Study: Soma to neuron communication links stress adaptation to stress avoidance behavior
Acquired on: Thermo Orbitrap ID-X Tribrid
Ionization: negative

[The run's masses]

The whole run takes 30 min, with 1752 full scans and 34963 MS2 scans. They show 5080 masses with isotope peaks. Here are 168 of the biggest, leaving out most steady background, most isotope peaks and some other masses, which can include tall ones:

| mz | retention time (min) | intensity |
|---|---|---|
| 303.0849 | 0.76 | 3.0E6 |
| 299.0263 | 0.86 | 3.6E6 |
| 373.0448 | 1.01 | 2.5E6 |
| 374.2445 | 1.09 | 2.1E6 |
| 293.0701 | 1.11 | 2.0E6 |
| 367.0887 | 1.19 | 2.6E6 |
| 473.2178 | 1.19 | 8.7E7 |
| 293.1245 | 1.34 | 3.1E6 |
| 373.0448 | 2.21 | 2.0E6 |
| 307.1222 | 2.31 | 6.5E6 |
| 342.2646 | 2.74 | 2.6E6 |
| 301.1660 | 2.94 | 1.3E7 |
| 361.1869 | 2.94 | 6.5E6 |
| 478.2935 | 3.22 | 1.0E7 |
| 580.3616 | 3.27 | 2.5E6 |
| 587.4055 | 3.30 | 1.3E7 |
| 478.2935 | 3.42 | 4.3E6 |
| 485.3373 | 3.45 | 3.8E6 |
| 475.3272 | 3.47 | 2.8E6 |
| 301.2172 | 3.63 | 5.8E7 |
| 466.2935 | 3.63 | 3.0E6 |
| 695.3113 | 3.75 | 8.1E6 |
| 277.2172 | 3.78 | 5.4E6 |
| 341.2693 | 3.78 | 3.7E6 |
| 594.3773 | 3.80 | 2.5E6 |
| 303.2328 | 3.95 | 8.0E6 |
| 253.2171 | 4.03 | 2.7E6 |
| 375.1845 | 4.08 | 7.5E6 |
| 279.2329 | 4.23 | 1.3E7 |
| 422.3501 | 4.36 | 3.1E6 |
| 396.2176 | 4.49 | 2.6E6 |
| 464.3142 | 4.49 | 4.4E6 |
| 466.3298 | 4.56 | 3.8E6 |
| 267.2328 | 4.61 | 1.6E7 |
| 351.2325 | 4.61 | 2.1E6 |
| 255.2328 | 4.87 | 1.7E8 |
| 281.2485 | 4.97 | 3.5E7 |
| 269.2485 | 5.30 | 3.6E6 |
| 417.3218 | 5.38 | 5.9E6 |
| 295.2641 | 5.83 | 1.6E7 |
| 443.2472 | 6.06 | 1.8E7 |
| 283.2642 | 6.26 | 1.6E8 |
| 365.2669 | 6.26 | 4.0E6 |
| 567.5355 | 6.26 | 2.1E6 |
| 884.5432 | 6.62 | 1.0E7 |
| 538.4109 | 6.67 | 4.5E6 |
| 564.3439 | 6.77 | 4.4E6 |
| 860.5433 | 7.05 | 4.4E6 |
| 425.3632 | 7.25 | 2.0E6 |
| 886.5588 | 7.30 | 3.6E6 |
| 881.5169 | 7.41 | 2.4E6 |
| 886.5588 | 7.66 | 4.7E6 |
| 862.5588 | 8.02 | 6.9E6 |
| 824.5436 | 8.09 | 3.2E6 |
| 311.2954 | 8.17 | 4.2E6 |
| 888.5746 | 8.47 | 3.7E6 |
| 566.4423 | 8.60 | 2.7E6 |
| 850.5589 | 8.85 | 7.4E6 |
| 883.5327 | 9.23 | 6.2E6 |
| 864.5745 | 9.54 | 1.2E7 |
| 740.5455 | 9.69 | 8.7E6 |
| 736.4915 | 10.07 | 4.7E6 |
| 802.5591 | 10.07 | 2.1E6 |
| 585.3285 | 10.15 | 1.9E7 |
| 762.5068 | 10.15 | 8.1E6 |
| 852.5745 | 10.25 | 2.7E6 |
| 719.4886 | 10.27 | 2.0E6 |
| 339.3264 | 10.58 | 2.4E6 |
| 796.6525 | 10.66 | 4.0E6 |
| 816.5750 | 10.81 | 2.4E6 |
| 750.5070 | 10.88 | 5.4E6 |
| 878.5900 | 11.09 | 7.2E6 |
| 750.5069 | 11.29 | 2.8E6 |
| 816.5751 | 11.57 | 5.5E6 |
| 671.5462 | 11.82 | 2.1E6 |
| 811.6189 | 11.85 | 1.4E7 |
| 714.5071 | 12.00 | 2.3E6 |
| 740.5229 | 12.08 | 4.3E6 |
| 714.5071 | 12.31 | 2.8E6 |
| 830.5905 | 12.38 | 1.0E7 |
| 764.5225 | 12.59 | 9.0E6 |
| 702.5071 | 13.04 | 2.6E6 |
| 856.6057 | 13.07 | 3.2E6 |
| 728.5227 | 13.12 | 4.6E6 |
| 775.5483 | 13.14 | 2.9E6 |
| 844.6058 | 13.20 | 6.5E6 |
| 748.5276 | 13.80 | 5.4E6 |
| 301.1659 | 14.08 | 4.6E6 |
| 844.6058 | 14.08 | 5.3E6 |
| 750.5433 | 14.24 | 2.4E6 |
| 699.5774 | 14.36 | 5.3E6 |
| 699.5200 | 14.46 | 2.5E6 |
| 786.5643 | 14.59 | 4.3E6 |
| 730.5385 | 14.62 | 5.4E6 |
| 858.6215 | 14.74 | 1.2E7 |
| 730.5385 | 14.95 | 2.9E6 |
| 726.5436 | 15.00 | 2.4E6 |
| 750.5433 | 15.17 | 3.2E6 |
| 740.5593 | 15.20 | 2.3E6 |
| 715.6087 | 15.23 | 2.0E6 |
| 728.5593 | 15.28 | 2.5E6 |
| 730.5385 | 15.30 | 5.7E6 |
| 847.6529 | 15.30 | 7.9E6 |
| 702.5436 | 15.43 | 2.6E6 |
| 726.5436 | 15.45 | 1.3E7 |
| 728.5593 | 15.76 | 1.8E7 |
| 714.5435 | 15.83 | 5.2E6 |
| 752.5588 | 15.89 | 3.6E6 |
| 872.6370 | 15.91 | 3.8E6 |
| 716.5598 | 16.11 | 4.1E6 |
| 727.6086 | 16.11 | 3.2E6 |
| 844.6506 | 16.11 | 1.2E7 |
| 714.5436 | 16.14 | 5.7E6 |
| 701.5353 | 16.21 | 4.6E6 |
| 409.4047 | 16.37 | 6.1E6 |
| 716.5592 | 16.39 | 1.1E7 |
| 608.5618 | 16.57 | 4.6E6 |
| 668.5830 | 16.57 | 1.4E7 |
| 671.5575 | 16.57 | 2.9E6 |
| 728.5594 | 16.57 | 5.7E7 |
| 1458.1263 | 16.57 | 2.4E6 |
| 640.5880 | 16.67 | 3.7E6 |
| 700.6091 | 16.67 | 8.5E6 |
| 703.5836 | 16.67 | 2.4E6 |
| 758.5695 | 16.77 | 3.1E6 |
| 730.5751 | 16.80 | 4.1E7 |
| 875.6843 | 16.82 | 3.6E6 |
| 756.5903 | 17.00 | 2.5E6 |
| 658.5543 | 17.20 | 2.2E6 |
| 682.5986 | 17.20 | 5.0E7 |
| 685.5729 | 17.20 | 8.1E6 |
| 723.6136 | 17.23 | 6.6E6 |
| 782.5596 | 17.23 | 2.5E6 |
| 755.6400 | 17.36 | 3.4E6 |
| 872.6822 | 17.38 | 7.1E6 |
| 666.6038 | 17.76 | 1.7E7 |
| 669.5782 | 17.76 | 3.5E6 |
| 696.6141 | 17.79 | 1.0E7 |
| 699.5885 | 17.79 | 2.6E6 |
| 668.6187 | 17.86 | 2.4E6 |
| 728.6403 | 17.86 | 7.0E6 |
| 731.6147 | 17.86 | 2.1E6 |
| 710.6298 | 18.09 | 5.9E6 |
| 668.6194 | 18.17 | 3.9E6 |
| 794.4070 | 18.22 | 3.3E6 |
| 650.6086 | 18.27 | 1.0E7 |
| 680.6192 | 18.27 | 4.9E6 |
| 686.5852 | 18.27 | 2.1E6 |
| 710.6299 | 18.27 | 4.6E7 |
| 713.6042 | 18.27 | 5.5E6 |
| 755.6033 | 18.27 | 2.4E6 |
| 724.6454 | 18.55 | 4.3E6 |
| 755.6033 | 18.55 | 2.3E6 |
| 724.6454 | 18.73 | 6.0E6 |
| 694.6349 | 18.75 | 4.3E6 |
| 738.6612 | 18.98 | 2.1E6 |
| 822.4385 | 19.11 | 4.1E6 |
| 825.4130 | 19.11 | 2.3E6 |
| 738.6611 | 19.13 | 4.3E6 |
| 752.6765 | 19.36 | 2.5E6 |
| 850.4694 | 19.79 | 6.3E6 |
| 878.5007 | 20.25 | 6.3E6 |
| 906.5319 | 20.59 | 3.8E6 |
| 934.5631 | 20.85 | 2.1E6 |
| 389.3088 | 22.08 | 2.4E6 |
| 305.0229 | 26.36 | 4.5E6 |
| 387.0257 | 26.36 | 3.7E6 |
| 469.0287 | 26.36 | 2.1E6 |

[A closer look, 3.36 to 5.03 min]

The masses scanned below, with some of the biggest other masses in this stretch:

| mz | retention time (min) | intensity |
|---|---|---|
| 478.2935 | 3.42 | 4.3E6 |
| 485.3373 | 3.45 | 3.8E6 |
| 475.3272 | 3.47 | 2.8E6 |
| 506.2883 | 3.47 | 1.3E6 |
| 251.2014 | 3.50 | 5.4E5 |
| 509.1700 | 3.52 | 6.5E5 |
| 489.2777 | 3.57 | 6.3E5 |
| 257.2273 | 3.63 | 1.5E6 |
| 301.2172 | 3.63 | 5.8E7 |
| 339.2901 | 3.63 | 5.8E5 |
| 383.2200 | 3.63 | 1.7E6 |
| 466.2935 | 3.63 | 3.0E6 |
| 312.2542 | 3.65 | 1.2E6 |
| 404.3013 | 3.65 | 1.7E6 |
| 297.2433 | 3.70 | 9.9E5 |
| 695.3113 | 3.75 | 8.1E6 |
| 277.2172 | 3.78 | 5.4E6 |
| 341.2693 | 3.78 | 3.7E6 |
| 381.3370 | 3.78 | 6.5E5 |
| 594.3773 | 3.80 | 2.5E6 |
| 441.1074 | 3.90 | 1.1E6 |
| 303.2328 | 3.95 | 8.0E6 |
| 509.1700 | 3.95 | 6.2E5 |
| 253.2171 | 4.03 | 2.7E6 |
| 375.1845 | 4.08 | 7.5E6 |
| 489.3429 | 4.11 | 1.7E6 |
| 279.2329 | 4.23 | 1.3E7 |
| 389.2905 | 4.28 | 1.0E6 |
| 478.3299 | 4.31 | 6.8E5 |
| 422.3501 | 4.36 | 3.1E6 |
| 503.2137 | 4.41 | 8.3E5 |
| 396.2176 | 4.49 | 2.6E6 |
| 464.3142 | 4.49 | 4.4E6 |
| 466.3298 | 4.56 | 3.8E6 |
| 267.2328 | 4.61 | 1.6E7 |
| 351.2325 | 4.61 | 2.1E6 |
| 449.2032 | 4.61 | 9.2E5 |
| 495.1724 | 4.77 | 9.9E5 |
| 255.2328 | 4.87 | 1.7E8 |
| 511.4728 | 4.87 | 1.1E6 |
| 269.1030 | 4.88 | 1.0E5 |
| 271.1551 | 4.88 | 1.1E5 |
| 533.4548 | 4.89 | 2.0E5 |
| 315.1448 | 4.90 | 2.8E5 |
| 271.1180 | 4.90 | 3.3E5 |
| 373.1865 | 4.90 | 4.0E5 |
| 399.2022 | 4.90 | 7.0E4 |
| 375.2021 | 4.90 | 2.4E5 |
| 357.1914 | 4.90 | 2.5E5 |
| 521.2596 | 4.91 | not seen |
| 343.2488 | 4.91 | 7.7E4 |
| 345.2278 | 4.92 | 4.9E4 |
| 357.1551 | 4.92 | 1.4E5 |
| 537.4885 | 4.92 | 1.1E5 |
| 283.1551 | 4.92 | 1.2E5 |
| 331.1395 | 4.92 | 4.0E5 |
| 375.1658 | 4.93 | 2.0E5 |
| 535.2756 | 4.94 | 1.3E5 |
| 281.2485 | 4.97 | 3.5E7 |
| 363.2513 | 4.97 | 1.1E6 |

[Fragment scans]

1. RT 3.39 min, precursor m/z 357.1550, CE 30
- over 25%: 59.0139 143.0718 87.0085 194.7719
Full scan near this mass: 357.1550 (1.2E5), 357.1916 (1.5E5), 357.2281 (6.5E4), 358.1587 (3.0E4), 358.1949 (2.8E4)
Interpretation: Ion formula C17H25O8-; adduct and structure open.
Peaks: 143.0718: C7H11O3-; 87.0085: C3H3O3-; 59.0139: C2H3O2-

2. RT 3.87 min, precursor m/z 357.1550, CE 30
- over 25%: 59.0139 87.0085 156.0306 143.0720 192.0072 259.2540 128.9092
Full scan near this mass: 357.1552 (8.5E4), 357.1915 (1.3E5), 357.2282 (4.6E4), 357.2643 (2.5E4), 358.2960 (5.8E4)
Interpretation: Ion formula C17H25O8-; adduct and structure open.
Peaks: 143.0720: C7H11O3-; 87.0085: C3H3O3-; 59.0139: C2H3O2-

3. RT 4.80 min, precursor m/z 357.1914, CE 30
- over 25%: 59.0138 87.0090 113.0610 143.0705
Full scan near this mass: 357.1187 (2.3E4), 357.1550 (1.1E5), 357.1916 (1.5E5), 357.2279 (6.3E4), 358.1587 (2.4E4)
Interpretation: Ion formula C18H29O7-; adduct and structure open.
Peaks: 143.0705: C7H11O3-; 113.0610: C6H9O2-; 87.0090: C3H3O3-; 59.0138: C2H3O2-

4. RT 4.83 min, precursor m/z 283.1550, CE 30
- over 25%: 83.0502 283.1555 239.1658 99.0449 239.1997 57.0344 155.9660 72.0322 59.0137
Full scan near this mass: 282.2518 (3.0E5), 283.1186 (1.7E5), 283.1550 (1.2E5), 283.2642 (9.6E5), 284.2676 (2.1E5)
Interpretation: Ion formula C15H23O5-; adduct and structure open.
Peaks: 283.1555: C15H23O5- (precursor); 239.1658: C14H23O3- (CO2 lost); 99.0449: C5H7O2- (C10H16O3 lost); 83.0502: C5H7O-; 59.0137: C2H3O2-; 57.0344: C3H5O-

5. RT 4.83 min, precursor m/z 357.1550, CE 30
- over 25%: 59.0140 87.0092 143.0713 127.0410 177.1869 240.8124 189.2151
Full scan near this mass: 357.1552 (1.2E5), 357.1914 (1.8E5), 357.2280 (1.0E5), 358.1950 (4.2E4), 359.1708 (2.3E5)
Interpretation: Ion formula C17H25O8-; adduct and structure open.
Peaks: 143.0713: C7H11O3-; 127.0410: C6H7O3-; 87.0092: C3H3O3-; 59.0140: C2H3O2-

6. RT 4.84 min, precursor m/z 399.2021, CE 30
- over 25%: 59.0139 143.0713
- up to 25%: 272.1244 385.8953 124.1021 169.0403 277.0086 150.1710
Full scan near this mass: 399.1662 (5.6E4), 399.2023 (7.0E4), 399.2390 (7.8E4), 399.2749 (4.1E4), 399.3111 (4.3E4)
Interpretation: Ion formula probably C20H31O8-. The spectrum may be mixed.
Peaks: 143.0713: C7H11O3-; 59.0139: C2H3O2-

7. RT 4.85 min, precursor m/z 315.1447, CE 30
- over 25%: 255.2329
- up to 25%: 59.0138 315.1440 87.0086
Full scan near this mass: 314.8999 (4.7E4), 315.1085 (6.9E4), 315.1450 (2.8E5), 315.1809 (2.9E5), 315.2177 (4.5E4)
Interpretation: Ion formula C15H23O7-; adduct and structure open. This ion alone may not settle the call. Some main peaks are unassigned, so the spectrum may be mixed. The spectrum may be mixed.

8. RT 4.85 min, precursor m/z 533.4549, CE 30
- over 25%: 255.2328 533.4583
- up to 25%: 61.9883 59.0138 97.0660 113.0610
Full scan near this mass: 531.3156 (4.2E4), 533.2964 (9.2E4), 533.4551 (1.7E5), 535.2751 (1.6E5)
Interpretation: Ion formula C32H62NaO4-; adduct and structure open. This ion alone may not settle the call.
Peaks: 533.4583: C32H62NaO4- (precursor); 255.2328: C16H31O2-; 113.0610: C6H9O2-; 97.0660: C6H9O-; 59.0138: C2H3O2-

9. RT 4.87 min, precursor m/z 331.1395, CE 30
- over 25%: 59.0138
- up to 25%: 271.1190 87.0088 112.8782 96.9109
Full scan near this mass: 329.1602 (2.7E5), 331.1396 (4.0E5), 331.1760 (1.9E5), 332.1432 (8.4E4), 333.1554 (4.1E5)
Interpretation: Ion formula C15H23O8-; adduct and structure open.
Peaks: 271.1190: C13H19O6- (C2H4O2 lost); 87.0088: C3H3O3-; 59.0138: C2H3O2-

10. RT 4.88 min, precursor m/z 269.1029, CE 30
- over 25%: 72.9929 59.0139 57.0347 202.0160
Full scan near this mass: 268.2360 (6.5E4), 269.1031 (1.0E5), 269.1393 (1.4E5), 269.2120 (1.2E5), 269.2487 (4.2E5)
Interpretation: Ion formula C13H17O6-; adduct and structure open.
Peaks: 72.9929: C2HO3- (C11H16O3 lost); 59.0139: C2H3O2-; 57.0347: C3H5O-

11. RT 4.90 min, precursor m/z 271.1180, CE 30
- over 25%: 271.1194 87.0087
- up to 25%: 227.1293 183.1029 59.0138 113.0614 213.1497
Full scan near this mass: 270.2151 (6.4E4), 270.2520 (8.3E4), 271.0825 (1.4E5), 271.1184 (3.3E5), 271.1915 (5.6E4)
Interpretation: Ion formula C13H19O6-; adduct and structure open.
Peaks: 271.1194: C13H19O6- (precursor); 227.1293: C12H19O4- (CO2 lost); 183.1029: C10H15O3- (C3H4O3 lost); 113.0614: C6H9O2- (C7H10O4 lost); 87.0087: C3H3O3- (C10H16O3 lost); 59.0138: C2H3O2-

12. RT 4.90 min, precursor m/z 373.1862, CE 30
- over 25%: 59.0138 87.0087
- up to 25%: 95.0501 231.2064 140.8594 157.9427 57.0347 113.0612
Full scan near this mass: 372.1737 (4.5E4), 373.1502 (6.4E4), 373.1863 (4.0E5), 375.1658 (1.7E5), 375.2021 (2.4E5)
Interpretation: Ion formula C18H29O8-; adduct and structure open.
Peaks: 113.0612: C6H9O2-; 95.0501: C6H7O-; 87.0087: C3H3O3-; 59.0138: C2H3O2-; 57.0347: C3H5O-

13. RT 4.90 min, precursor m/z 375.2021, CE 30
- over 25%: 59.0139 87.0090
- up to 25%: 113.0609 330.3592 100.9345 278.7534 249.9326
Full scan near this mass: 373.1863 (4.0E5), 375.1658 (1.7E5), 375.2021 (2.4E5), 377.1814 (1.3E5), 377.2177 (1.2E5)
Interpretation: Ion formula C18H31O8-; adduct and structure open.
Peaks: 113.0609: C6H9O2-; 87.0090: C3H3O3-; 59.0139: C2H3O2-

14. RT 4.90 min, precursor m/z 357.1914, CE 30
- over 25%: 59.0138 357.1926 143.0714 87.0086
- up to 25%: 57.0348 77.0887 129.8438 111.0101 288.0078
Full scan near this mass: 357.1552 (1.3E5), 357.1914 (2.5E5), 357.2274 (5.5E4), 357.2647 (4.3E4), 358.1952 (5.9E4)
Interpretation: Ion formula C18H29O7-; adduct and structure open.
Peaks: 357.1926: C18H29O7- (precursor); 143.0714: C7H11O3-; 87.0086: C3H3O3-; 59.0138: C2H3O2-; 57.0348: C3H5O-

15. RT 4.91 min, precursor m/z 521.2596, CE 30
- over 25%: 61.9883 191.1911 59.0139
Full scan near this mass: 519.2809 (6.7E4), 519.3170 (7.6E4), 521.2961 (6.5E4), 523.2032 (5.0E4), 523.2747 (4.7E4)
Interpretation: Ion formula probably C24H41O12-. This ion alone may not settle the call. Some main peaks are unassigned, so the spectrum may be mixed.

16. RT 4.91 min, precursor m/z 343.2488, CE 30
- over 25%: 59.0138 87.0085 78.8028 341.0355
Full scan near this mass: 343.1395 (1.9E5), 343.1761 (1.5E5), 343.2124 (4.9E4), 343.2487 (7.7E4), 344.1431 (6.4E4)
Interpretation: Ion formula C19H35O5-; adduct and structure open. The spectrum may be mixed.
Peaks: 87.0085: C3H3O3-; 59.0138: C2H3O2-

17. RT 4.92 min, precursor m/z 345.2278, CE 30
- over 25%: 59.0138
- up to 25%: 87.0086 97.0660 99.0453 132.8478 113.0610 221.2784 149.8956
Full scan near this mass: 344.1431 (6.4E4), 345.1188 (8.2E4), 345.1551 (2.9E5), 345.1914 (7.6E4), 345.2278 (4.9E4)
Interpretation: Ion formula C18H33O6-; adduct and structure open.
Peaks: 113.0610: C6H9O2-; 99.0453: C5H7O2-; 97.0660: C6H9O-; 87.0086: C3H3O3-; 59.0138: C2H3O2-

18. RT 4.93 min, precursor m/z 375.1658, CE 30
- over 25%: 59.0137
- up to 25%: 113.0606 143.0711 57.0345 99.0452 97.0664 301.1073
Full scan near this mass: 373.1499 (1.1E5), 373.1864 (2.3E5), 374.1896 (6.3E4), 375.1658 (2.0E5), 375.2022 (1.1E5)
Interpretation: Ion formula probably C17H27O9-.
Peaks: 143.0711: C7H11O3-; 113.0606: C6H9O2-; 99.0452: C5H7O2-; 97.0664: C6H9O-; 59.0137: C2H3O2-; 57.0345: C3H5O-

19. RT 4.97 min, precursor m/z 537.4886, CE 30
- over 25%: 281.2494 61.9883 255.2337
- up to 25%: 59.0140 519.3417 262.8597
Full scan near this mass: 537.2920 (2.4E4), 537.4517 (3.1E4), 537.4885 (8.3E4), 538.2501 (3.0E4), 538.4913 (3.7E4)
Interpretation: Ion formula C34H65O4-; adduct and structure open.
Peaks: 281.2494: C18H33O2-; 255.2337: C16H31O2-; 59.0140: C2H3O2-

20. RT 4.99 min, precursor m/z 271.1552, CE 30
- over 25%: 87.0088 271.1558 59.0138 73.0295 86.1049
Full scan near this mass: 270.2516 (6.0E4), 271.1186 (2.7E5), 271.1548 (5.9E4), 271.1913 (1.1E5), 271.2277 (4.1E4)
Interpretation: Ion formula C14H23O5-; adduct and structure open. This scan alone may not settle the call. The spectrum may be mixed.
Peaks: 271.1558: C14H23O5- (precursor); 87.0088: C3H3O3- (C11H20O2 lost); 73.0295: C3H5O2- (C11H18O3 lost); 59.0138: C2H3O2-

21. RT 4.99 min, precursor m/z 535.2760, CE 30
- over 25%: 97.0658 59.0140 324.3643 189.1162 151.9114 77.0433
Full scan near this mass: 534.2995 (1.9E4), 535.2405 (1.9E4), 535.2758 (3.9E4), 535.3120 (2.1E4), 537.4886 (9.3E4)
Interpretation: Ion formula probably C25H43O12-. This ion alone may not settle the call. Some main peaks are unassigned, so the spectrum may be mixed. The spectrum may be mixed.

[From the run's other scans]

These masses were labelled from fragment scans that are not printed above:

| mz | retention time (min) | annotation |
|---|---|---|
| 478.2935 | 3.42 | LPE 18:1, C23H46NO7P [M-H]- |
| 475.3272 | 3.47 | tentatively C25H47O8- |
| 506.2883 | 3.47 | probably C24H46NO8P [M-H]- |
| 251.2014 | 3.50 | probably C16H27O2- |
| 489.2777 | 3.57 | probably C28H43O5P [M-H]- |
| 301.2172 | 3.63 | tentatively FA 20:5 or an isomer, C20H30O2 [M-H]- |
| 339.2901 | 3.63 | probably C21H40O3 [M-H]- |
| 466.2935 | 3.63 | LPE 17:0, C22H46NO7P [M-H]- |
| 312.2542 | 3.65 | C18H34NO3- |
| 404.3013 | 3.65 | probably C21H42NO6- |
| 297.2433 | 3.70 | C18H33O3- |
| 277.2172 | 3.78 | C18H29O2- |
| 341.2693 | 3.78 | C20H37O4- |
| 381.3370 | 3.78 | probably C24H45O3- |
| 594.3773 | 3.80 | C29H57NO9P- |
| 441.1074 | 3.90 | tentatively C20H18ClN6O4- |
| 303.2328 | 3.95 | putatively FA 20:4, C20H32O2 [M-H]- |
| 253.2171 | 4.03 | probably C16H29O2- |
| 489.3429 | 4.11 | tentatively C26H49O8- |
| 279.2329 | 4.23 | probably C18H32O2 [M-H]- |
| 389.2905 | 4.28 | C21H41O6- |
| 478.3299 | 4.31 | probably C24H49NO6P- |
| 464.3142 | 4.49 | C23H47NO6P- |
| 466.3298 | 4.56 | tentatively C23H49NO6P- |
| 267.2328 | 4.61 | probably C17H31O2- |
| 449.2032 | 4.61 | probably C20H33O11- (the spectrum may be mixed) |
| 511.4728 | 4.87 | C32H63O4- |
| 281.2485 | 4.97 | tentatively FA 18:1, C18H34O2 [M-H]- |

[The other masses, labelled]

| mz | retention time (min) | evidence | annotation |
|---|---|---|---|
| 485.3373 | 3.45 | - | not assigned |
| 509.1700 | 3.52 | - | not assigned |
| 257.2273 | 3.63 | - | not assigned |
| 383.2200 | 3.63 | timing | probably [M-H+CH3COONa]- of the molecule that gives 301.2172 (tentatively FA 20:5 or an isomer) |
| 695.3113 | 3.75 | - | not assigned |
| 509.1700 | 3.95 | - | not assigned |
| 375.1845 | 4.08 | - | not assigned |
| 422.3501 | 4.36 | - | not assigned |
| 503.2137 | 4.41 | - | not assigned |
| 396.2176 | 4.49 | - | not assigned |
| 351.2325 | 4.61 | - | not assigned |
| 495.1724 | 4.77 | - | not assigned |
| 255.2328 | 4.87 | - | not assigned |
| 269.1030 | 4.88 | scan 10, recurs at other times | C13H17O6- (perhaps background, or a peak's tail) |
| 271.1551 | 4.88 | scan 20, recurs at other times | probably C14H23O5- (the spectrum may be mixed) (perhaps background, or a peak's tail) |
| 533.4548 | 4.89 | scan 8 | probably C32H62NaO4- |
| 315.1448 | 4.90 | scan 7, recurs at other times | probably C15H23O7- (the spectrum may be mixed) (perhaps background, or a peak's tail) |
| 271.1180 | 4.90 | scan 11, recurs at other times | C13H19O6- (perhaps background, or a peak's tail) |
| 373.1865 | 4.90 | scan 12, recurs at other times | C18H29O8- (perhaps background, or a peak's tail) |
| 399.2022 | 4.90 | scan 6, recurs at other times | tentatively C20H31O8- (the spectrum may be mixed) (perhaps background, or a peak's tail) |
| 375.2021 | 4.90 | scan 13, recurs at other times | C18H31O8- (perhaps background, or a peak's tail) |
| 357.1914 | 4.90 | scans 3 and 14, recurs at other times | C18H29O7- (perhaps background, or a peak's tail) |
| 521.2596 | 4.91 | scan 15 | tentatively C24H41O12- (the spectrum may be mixed) (not in the survey scan, so doubtful) |
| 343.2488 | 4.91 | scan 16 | C19H35O5- (the spectrum may be mixed) |
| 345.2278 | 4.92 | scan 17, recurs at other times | C18H33O6- (perhaps background, or a peak's tail) |
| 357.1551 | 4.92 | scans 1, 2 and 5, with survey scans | probably an isotope peak of 355.1576, and not the ion that its scan alone suggests |
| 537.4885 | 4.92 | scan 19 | C34H65O4- |
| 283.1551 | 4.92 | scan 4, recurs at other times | C15H23O5- (perhaps background, or a peak's tail) |
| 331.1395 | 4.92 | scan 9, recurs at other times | C15H23O8- (perhaps background, or a peak's tail) |
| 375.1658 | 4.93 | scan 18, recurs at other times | tentatively C17H27O9- (perhaps background, or a peak's tail) |
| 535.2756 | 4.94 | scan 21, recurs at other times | tentatively C25H43O12- (the spectrum may be mixed) (perhaps background, or a peak's tail) |
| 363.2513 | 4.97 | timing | probably [M-H+CH3COONa]- of the molecule that gives 281.2485 (tentatively FA 18:1) |

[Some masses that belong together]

- At 3.63 min, 2 masses probably come from one molecule, tentatively FA 20:5 or an isomer (C20H30O2): 301.2172 [M-H]- and 383.2200 [M-H+CH3COONa]-.
- At 4.97 min, 2 masses probably come from one molecule, tentatively FA 18:1 (C18H34O2): 281.2485 [M-H]- and 363.2513 [M-H+CH3COONa]-.